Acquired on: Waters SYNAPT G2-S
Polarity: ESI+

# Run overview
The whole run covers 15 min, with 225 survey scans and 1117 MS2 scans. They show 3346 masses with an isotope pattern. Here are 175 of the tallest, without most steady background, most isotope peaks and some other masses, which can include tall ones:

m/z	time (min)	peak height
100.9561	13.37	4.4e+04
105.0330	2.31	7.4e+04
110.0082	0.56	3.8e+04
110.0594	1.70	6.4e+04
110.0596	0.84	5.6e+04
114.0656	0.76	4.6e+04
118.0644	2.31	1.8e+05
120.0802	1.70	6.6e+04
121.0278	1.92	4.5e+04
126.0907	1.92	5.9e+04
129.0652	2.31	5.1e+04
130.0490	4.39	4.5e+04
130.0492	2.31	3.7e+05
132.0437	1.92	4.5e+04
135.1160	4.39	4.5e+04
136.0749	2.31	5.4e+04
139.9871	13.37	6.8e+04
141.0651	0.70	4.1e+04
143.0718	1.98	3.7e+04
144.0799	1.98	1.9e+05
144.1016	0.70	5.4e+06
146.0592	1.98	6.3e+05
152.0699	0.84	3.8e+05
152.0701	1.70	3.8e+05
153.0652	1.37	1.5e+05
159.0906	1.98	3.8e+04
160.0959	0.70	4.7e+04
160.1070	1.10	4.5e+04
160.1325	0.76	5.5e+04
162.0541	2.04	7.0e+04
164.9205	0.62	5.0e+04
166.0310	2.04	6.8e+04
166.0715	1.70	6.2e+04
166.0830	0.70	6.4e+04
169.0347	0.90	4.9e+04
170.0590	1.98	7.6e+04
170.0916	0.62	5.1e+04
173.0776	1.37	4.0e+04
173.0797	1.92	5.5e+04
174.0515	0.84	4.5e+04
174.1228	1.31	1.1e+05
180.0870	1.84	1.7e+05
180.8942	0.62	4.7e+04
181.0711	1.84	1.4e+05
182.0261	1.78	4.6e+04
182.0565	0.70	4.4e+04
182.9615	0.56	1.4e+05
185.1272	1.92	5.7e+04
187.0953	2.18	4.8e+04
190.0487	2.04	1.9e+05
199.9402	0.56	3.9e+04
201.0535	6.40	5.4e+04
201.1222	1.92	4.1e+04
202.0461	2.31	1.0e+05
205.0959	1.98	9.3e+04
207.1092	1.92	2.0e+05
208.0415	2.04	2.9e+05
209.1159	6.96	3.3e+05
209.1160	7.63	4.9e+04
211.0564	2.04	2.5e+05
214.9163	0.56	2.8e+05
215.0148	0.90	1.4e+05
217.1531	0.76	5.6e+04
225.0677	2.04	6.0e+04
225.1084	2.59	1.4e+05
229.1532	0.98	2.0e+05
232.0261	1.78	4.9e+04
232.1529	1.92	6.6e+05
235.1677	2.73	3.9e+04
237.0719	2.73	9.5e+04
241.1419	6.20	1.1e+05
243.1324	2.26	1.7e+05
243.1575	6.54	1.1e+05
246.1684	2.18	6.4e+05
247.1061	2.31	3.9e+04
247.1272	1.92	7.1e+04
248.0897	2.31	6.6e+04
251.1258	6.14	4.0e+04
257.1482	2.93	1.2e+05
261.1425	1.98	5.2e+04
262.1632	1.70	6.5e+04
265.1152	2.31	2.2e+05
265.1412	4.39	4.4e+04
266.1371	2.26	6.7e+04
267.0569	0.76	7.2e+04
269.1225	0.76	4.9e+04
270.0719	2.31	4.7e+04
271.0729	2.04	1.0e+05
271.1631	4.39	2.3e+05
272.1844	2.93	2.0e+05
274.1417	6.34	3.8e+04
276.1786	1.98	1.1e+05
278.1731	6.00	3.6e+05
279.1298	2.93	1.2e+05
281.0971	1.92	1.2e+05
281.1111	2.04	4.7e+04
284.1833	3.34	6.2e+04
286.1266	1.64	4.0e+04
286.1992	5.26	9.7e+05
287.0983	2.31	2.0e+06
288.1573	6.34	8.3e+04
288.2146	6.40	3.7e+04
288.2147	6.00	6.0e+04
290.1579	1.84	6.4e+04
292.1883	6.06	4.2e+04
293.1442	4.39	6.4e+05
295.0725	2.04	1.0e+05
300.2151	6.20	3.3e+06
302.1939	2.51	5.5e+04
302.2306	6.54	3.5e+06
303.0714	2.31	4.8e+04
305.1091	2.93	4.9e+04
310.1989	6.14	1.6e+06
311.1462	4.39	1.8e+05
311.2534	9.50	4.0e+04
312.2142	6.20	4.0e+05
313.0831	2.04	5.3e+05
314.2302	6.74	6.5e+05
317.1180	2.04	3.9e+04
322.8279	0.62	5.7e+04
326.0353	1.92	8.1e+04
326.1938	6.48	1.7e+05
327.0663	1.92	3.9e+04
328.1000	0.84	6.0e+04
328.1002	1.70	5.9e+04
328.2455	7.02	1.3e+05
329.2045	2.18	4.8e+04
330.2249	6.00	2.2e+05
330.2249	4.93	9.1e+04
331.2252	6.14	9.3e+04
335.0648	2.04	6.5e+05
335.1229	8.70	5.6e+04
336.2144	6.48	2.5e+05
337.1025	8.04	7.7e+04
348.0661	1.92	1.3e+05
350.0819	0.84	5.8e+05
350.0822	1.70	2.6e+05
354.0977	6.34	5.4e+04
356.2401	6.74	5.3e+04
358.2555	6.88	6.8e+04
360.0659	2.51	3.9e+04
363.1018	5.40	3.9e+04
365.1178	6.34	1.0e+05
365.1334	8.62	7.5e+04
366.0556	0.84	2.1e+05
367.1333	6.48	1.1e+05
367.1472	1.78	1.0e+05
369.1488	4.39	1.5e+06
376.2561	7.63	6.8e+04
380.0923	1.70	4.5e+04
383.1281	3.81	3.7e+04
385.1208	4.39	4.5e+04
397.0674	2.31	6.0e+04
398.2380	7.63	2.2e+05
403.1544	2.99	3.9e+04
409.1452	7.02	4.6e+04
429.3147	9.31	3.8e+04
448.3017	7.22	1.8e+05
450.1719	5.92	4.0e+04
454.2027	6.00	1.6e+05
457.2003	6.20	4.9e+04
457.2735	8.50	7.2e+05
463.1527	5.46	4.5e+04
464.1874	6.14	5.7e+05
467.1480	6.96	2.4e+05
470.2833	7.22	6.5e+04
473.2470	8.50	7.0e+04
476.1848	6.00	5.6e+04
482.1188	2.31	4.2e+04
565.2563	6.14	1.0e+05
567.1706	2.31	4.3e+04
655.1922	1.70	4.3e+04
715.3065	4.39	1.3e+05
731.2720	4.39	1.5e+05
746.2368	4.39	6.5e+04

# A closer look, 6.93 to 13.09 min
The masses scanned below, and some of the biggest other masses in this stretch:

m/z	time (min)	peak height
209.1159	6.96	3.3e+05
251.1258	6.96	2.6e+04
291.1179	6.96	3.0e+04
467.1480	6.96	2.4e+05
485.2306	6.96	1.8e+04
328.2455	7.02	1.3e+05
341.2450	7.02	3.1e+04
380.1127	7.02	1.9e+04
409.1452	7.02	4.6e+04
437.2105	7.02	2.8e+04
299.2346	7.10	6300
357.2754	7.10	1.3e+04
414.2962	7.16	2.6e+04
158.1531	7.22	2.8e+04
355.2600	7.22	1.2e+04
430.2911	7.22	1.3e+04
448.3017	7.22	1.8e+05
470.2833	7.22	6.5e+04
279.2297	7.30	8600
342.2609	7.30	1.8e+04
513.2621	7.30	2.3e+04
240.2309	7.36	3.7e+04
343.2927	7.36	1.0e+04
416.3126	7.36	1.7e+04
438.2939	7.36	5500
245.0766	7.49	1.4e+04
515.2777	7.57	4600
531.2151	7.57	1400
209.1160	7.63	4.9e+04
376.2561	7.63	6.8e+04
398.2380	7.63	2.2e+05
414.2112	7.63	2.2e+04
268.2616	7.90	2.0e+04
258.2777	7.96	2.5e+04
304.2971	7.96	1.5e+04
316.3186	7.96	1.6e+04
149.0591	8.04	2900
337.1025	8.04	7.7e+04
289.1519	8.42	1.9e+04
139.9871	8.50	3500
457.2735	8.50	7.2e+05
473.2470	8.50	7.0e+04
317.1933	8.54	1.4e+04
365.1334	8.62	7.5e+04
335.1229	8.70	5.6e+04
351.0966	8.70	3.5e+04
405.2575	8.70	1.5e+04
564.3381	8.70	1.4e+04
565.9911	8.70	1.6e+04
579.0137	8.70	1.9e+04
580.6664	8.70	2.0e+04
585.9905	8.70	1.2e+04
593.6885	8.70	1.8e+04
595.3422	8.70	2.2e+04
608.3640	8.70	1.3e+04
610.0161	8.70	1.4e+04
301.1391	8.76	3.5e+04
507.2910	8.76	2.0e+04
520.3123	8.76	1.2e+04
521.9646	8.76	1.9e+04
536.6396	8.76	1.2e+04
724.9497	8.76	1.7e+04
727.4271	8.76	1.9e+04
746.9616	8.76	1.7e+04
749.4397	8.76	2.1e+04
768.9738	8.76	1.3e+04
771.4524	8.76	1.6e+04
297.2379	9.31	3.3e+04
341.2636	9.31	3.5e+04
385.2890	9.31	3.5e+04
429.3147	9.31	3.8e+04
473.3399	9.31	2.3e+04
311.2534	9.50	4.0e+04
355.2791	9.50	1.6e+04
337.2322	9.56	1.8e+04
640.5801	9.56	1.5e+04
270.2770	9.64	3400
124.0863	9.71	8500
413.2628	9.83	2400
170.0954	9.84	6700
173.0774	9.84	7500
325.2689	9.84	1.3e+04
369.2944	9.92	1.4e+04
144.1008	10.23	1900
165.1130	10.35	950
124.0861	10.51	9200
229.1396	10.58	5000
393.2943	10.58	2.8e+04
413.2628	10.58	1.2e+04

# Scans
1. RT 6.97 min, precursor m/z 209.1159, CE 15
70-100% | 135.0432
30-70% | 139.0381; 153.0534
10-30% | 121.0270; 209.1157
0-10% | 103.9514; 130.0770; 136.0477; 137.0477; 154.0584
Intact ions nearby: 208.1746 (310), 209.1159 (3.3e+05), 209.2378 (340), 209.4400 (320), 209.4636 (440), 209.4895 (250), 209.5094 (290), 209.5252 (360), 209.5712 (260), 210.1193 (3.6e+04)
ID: C12H17O3+; most likely C12H16O3 as [M+H]+. No structure assigned. (p = 0.84).
Fragment ions:
- 135.0432: C8H7O2+ (C4H10O lost)
- 139.0381: C7H7O3+ (C5H10 lost)
- 153.0534: C8H9O3+ (C4H8 lost)
- 209.1157: precursor

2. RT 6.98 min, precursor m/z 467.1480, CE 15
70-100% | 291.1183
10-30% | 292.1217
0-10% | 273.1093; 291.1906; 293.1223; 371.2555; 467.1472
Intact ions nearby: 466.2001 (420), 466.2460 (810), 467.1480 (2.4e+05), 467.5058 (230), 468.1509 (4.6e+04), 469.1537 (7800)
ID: Ion formula probably C20H28NaO11+. (p = 0.63).
Fragment ions:
- 291.1183: C14H20NaO5+

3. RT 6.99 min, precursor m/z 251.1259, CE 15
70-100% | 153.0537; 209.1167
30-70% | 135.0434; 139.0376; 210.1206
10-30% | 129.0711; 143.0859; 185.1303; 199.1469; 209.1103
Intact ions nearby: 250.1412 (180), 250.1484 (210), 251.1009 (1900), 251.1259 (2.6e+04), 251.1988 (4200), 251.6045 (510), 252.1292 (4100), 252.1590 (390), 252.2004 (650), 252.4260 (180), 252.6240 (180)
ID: C14H19O4+; most likely C14H18O4 as [M+H]+. No structure assigned. (p = 0.82).
Fragment ions:
- 129.0711: C10H9+
- 135.0434: C8H7O2+
- 143.0859: C11H11+
- 153.0537: C8H9O3+ (C6H10O lost)
- 209.1167: C12H17O3+ (C2H2O lost)

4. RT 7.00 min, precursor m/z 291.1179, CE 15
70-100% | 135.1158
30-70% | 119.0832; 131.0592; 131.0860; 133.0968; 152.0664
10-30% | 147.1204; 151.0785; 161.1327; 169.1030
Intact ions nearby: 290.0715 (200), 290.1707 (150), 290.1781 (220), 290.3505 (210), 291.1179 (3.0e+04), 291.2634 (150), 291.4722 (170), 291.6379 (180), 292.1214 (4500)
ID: Elutes with scan 2, whose fragments include this mass, so it may be a piece broken off in the ion source. Without that clue: Ion formula probably C14H20NaO5+. May be an in-source fragment. Much of the strong signal is not assigned to this ion.

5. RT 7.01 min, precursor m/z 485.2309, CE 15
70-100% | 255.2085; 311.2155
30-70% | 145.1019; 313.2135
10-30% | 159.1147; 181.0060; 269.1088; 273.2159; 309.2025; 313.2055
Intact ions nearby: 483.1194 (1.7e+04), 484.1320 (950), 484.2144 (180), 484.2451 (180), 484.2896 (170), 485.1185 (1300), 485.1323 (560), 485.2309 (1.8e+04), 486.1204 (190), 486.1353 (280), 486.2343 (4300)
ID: By mass alone: 145.1019 C11H13+. Candidate ion formulas, none certain: C23H37N2O7S+ 0.12. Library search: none.

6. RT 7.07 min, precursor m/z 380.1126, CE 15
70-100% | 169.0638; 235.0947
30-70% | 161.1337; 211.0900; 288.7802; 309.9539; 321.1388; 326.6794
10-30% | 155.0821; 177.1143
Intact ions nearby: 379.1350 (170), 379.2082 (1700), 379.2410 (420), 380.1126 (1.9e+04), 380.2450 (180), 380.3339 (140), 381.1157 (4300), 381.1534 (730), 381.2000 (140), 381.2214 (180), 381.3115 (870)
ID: Ion formula probably C18H22NO6S+. This scan alone may not settle the call.

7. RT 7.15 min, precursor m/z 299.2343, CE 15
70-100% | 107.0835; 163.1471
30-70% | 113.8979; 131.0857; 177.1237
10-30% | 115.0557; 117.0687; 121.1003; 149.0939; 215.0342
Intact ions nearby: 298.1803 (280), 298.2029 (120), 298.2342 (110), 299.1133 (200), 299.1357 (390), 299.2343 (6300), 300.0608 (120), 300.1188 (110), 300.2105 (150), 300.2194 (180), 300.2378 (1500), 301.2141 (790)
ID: Ion formula probably C21H31O+. This scan alone may not settle the call. Much of the strong signal is not assigned to this ion.

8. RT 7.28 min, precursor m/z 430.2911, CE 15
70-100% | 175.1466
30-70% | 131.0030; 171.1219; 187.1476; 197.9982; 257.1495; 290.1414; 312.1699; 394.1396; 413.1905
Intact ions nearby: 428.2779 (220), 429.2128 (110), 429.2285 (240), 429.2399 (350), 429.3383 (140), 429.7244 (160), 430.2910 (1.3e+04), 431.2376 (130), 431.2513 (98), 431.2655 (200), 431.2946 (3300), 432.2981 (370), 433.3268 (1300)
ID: Ion formula probably C26H40NO4+. This scan alone may not settle the call. Much of the strong signal is not assigned to this ion.

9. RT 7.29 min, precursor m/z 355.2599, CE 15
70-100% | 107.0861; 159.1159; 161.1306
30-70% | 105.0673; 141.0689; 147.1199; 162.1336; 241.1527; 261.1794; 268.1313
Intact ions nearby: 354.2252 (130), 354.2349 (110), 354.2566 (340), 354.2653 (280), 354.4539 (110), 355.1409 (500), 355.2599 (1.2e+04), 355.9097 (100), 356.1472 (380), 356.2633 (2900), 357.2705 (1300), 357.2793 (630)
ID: Ion formula probably C24H35O2+. This scan alone may not settle the call. Much of the strong signal is not assigned to this ion.

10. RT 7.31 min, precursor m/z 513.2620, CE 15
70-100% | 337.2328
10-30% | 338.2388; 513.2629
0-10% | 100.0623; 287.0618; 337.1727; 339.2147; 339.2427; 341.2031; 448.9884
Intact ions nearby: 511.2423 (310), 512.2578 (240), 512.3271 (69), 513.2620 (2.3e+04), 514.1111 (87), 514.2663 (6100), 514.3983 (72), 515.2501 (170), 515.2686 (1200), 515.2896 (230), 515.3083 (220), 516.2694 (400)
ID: C24H42NaO10+; most likely C24H42O10 as [M+Na]+. No structure assigned. (p = 0.78). Likely class: Fatty Acyls.
Ranked candidates for C24H42O10 [M+Na]+:
- 0.09 10-Hydroxy-octadec-12Z-enoate-9-glucuronide, CCCCCC=CCC(O)C(CCCCCCCC(=O)O)OC1OC(C(=O)O)C(O)C(O)C1O
- 0.07 9-Hydroxy-10-O-glucuronoside-12Z-octadecenoate, CCCCCC=CCC(OC1OC(C(=O)O)C(O)C(O)C1O)C(O)CCCCCCCC(=O)O
- 0.06 12-Hydroxy-13-O-glucuronoside-octadec-9Z-enoate, CCCCCC(O)C(CC=CCCCCCCCC(=O)O)OC1OC(C(=O)O)C(O)C(O)C1O
- 0.06 12-O-Glucuronoside-13-hydroxyoctadec-9Z-enoate, CCCCCC(OC1OC(C(=O)O)C(O)C(O)C1O)C(O)CC=CCCCCCCCC(=O)O
- 0.72 something else
Fragment ions:
- 337.2328: C18H34NaO4+
- 513.2629: precursor

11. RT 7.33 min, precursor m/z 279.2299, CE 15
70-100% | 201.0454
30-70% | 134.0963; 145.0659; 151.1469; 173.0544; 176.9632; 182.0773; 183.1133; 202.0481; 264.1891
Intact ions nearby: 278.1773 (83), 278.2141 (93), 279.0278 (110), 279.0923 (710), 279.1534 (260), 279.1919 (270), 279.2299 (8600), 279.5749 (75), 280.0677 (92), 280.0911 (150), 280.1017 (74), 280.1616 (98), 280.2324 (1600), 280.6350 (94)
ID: Ion formula probably C18H31O2+. This scan alone may not settle the call. Much of the strong signal is not assigned to this ion.

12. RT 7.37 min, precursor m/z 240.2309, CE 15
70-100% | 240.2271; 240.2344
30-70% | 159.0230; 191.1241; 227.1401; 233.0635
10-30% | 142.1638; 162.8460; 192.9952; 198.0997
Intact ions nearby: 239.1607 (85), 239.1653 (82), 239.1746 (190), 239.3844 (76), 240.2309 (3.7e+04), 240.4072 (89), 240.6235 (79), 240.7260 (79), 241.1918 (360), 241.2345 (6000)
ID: The ion is C15H30NO+. This scan alone may not settle the call. Much of the strong signal is not assigned to this ion.

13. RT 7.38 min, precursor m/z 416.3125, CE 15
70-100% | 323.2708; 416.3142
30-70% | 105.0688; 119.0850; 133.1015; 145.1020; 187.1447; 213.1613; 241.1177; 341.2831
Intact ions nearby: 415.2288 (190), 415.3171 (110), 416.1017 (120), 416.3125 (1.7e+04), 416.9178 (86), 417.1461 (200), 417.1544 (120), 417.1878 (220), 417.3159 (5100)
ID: The ion is C26H42NO3+. This scan alone may not settle the call.

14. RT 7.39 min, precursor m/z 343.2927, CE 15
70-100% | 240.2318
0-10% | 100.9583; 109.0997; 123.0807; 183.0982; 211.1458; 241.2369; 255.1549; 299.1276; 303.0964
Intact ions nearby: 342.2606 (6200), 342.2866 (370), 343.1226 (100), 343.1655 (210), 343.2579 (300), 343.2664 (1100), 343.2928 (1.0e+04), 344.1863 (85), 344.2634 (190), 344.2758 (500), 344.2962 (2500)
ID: The ion is C19H39N2O3+. (p = 0.98). Likely class: Carboxylic acids and derivatives. This scan alone may not settle the call.
Fragment ions:
- 123.0807: C8H11O+
- 240.2318: C15H30NO+

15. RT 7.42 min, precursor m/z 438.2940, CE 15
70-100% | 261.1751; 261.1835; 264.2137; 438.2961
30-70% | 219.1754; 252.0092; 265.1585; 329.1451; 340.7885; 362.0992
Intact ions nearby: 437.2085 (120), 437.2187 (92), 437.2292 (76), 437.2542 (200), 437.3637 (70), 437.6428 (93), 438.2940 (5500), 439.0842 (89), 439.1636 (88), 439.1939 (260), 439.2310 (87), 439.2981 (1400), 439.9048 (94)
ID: Ion formula probably C26H41NNaO3+. This ion alone may not settle the call. Much of the strong signal is not assigned to this ion.

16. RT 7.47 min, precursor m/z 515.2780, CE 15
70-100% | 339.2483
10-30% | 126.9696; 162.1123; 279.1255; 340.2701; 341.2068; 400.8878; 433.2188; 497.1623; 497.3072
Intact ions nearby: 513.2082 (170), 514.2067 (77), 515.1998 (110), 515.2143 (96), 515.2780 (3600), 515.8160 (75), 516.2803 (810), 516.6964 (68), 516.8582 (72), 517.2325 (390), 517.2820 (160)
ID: Neutral losses: C6H8O6 to 339.2483. Formula: undetermined. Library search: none.

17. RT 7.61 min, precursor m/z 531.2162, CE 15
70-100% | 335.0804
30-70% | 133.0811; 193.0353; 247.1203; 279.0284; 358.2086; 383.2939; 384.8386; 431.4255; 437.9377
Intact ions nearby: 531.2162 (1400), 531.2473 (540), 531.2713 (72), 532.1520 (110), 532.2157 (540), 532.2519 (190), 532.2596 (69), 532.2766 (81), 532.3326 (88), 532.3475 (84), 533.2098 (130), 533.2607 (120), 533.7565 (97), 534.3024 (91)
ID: Ion formula probably C26H36NaO10+. This scan alone may not settle the call. Much of the strong signal is not assigned to this ion.

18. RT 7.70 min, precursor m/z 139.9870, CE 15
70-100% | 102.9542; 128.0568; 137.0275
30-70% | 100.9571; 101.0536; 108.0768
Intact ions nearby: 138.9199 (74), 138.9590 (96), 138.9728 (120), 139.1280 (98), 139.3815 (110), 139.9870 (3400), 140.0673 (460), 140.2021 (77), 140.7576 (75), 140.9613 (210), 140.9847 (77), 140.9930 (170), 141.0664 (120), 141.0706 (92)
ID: Likely inorganic or metal-containing ion. This scan alone may not settle the call. (p = 0.77)

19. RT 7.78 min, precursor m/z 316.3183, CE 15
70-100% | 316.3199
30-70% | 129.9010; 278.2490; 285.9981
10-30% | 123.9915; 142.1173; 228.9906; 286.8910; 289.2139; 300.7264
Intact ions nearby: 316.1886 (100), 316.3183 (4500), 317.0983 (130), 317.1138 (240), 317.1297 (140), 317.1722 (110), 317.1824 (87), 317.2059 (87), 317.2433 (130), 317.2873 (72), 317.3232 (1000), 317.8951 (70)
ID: Ion formula probably C19H42NO2+. This scan alone may not settle the call. Much of the strong signal is not assigned to this ion.

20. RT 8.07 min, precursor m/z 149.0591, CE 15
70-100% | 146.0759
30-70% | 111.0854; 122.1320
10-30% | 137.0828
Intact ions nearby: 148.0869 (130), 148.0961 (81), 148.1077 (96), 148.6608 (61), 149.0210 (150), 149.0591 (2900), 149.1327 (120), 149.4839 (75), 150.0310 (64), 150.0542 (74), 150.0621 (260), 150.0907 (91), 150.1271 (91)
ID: Ion formula probably C9H9O2+. This ion alone may not settle the call. Much of the strong signal is not assigned to this ion.

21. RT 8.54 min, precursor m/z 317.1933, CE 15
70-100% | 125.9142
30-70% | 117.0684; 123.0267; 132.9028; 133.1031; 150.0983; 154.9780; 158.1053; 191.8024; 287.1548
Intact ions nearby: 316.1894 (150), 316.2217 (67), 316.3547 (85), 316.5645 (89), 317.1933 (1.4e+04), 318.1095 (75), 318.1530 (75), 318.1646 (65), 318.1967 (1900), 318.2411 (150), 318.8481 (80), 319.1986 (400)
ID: Ion formula probably C20H27O3+. The selected precursor is its M+2 isotope peak.

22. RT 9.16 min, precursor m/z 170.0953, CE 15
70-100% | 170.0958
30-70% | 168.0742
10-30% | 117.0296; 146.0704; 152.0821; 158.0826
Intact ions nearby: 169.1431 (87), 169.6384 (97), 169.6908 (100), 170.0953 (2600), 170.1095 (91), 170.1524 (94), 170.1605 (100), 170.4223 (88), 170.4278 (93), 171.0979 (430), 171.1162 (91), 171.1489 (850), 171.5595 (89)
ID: The ion is C12H12N+. This scan alone may not settle the call. The spectrum may be mixed.

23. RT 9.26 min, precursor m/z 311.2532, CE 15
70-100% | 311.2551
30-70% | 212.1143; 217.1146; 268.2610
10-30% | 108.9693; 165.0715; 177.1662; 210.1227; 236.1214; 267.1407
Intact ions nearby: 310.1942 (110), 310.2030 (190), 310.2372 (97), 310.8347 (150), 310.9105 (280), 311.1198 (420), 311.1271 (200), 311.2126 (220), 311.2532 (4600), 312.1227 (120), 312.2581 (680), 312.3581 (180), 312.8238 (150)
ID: Formula: undetermined. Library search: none.

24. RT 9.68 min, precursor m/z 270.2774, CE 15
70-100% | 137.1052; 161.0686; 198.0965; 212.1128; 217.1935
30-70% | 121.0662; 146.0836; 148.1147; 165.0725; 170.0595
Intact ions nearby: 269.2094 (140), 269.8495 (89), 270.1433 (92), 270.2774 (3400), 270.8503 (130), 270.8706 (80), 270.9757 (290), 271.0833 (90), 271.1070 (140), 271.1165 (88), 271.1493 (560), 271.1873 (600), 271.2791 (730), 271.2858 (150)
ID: The ion is C17H36NO+. This scan alone may not settle the call. Much of the strong signal is not assigned to this ion.

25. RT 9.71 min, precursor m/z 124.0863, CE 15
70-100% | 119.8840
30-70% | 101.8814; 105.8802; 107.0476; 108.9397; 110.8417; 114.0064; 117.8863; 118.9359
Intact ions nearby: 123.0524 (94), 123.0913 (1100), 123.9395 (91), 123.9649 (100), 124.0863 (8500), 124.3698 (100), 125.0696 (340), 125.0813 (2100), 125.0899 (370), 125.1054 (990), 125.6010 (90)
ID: The ion is C6H10N3+. This scan alone may not settle the call. Much of the strong signal is not assigned to this ion.

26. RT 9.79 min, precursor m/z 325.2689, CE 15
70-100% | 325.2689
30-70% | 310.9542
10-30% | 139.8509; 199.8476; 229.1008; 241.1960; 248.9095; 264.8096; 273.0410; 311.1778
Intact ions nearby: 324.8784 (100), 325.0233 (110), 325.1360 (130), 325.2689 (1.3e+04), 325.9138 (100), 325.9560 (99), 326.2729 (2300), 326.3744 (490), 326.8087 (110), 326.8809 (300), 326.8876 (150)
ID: Formula: undetermined. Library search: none.

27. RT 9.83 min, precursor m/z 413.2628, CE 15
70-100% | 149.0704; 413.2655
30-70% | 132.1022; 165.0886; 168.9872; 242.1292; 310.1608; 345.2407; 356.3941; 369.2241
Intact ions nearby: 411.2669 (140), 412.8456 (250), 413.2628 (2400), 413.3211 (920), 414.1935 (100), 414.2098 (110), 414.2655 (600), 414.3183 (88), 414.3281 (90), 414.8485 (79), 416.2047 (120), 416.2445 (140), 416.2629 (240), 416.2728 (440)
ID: Candidate ion formulas, none certain: C21H37N2O6+ 0.10. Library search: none. The spectrum may be mixed.

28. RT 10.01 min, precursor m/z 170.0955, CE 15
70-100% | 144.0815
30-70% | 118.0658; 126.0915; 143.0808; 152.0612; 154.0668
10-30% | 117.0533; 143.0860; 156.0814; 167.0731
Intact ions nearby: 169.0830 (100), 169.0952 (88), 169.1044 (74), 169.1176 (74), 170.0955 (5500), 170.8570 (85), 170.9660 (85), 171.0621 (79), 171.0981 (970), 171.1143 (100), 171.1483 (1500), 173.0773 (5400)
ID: Neutral losses: HCN to 143.0860. By mass alone: 156.0814 C11H10N+, 144.0815 C10H10N+, 143.0860 C11H11+, 118.0658 C8H8N+. Formula: undetermined. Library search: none.

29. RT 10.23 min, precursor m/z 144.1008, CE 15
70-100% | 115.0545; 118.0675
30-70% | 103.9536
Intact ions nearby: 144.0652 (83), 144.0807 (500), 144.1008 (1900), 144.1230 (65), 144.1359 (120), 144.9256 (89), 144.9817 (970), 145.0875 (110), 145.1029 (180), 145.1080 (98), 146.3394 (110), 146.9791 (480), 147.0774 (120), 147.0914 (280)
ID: Ion formula probably C7H14NO2+. Much of the strong signal is not assigned to this ion.

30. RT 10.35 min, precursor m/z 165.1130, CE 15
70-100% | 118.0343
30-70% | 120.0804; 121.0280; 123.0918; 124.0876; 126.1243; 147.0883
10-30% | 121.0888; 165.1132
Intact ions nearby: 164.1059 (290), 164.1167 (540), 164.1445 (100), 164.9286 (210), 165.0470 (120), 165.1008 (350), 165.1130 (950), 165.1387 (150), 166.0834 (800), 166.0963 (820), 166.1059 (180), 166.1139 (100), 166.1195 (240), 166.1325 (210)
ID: Ion formula probably C8H13N4+. This ion alone may not settle the call. The spectrum may be mixed.

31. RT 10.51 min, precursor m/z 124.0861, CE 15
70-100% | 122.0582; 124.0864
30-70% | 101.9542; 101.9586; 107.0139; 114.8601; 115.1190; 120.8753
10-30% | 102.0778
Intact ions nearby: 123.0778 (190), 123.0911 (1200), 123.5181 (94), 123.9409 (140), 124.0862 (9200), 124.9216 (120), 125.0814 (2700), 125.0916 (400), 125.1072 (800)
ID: Ion formula probably C6H10N3+. This scan alone may not settle the call. Much of the strong signal is not assigned to this ion.

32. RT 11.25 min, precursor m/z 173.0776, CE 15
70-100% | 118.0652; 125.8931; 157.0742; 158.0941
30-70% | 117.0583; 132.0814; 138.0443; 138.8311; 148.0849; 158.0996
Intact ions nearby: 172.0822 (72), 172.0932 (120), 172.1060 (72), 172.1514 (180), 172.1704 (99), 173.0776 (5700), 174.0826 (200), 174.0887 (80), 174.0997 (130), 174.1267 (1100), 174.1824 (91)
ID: Formula: undetermined. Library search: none.

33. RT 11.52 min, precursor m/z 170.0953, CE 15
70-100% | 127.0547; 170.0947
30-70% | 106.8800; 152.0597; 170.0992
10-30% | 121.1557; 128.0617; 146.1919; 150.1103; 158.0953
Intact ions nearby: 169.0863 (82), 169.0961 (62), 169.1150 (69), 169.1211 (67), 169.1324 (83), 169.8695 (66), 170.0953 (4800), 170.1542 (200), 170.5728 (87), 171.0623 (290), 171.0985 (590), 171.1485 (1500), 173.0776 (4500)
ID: The ion is C12H12N+. This scan alone may not settle the call. Much of the strong signal is not assigned to this ion.

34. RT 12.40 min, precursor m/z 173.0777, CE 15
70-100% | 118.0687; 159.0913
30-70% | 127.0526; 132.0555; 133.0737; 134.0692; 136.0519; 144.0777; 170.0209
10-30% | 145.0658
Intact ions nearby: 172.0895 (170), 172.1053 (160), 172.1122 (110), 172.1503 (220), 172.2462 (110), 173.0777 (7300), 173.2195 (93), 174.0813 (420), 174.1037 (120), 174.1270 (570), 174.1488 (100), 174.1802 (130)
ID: Formula: undetermined. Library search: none.

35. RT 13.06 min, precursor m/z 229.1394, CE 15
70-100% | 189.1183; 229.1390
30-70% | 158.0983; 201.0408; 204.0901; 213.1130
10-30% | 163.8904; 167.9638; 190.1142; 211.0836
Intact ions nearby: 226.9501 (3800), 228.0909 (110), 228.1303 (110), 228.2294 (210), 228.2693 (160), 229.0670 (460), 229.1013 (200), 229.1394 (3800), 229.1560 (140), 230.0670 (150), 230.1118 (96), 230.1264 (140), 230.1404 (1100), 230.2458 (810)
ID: Formula: undetermined. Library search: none.

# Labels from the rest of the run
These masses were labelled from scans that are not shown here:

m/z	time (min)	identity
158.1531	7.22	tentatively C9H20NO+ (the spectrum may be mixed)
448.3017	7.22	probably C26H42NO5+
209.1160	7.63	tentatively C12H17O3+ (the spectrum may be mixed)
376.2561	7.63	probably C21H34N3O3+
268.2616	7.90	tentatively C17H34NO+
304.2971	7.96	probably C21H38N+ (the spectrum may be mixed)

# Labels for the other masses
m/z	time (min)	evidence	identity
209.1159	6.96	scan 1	probably C12H16O3 [M+H]+
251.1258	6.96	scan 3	probably C14H18O4 [M+H]+
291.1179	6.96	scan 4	tentatively C14H20NaO5+ (the spectrum may be mixed)
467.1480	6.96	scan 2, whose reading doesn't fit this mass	unknown
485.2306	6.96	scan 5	unknown
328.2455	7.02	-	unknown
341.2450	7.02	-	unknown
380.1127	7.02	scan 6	tentatively C18H22NO6S+
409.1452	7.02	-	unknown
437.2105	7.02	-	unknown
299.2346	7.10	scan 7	tentatively C21H31O+ (the spectrum may be mixed)
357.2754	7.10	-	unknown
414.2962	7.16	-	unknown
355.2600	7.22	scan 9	tentatively C24H35O2+ (the spectrum may be mixed)
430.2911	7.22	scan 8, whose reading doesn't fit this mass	unknown
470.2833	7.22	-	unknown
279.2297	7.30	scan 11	tentatively C18H31O2+ (the spectrum may be mixed)
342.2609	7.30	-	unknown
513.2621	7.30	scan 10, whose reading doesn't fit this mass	unknown
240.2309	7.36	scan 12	probably C15H30NO+ (the spectrum may be mixed)
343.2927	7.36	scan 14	probably C19H39N2O3+
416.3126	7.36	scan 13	probably C26H42NO3+
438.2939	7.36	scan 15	tentatively C26H41NNaO3+ (the spectrum may be mixed)
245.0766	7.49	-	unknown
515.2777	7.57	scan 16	unknown
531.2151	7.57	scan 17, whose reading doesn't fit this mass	unknown
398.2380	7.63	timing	probably [M+Na]+ of the molecule that gives 376.2561 (C21H33N3O3)
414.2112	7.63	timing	probably [M+K]+ of the molecule that gives 376.2561 (C21H33N3O3)
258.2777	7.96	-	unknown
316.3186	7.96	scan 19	tentatively C19H42NO2+ (the spectrum may be mixed)
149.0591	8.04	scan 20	tentatively C9H9O2+ (the spectrum may be mixed)
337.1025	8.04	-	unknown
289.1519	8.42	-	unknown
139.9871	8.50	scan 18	probably an inorganic or metal-containing ion
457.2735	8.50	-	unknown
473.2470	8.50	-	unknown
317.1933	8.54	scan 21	perhaps an isotope peak of C20H27O3+
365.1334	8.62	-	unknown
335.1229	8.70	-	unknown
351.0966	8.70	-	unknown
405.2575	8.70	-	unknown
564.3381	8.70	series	likely a PEG-type polymer or detergent, one of a series with steps of C2H4O
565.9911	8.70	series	likely a PEG-type polymer or detergent, one of a series with steps of C2H4O
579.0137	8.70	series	likely a PEG-type polymer or detergent, one of a series with steps of C2H4O
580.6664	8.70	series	likely a PEG-type polymer or detergent, one of a series with steps of C2H4O
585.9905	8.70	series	likely a PEG-type polymer or detergent, one of a series with steps of C2H4O
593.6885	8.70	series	likely a PEG-type polymer or detergent, one of a series with steps of C2H4O
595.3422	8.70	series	likely a PEG-type polymer or detergent, one of a series with steps of C2H4O
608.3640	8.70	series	likely a PEG-type polymer or detergent, one of a series with steps of C2H4O
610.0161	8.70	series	likely a PEG-type polymer or detergent, one of a series with steps of C2H4O
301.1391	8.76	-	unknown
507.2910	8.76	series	likely a PEG-type polymer or detergent, one of a series with steps of C2H4O
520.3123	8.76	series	likely a PEG-type polymer or detergent, one of a series with steps of C2H4O
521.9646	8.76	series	likely a PEG-type polymer or detergent, one of a series with steps of C2H4O
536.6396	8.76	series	likely a PEG-type polymer or detergent, one of a series with steps of C2H4O
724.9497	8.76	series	likely a PEG-type polymer or detergent, one of a series with steps of C2H4O
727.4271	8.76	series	likely a PEG-type polymer or detergent, one of a series with steps of C2H4O
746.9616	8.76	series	likely a PEG-type polymer or detergent, one of a series with steps of C2H4O
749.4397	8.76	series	likely a PEG-type polymer or detergent, one of a series with steps of C2H4O
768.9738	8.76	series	likely a PEG-type polymer or detergent, one of a series with steps of C2H4O
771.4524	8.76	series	likely a PEG-type polymer or detergent, one of a series with steps of C2H4O
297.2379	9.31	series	likely a PEG-type polymer or detergent, one of a series with steps of C2H4O
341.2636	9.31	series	likely a PEG-type polymer or detergent, one of a series with steps of C2H4O
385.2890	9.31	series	likely a PEG-type polymer or detergent, one of a series with steps of C2H4O
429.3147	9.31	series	likely a PEG-type polymer or detergent, one of a series with steps of C2H4O
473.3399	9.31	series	likely a PEG-type polymer or detergent, one of a series with steps of C2H4O
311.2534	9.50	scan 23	unknown
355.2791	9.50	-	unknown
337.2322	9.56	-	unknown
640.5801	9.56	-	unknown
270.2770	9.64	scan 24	probably C17H36NO+ (the spectrum may be mixed)
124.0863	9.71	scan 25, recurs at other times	probably C6H10N3+ (the spectrum may be mixed) (perhaps background, or a peak's tail)
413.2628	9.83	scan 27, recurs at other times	unknown (perhaps background, or a peak's tail)
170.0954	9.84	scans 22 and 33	probably C12H12N+ (the spectrum may be mixed)
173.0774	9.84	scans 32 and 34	unknown
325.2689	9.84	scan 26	unknown
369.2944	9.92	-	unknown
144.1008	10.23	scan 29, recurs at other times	tentatively C7H14NO2+ (the spectrum may be mixed) (perhaps background, or a peak's tail)
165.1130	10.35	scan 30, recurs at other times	tentatively C8H13N4+ (the spectrum may be mixed) (perhaps background, or a peak's tail)
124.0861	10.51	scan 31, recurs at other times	tentatively C6H10N3+ (the spectrum may be mixed) (perhaps background, or a peak's tail)
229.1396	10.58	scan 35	unknown
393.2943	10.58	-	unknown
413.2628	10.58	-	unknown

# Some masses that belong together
- At 7.63 min, 3 masses probably come from one molecule, C21H33N3O3: 376.2561 [M+H]+, 398.2380 [M+Na]+ and 414.2112 [M+K]+.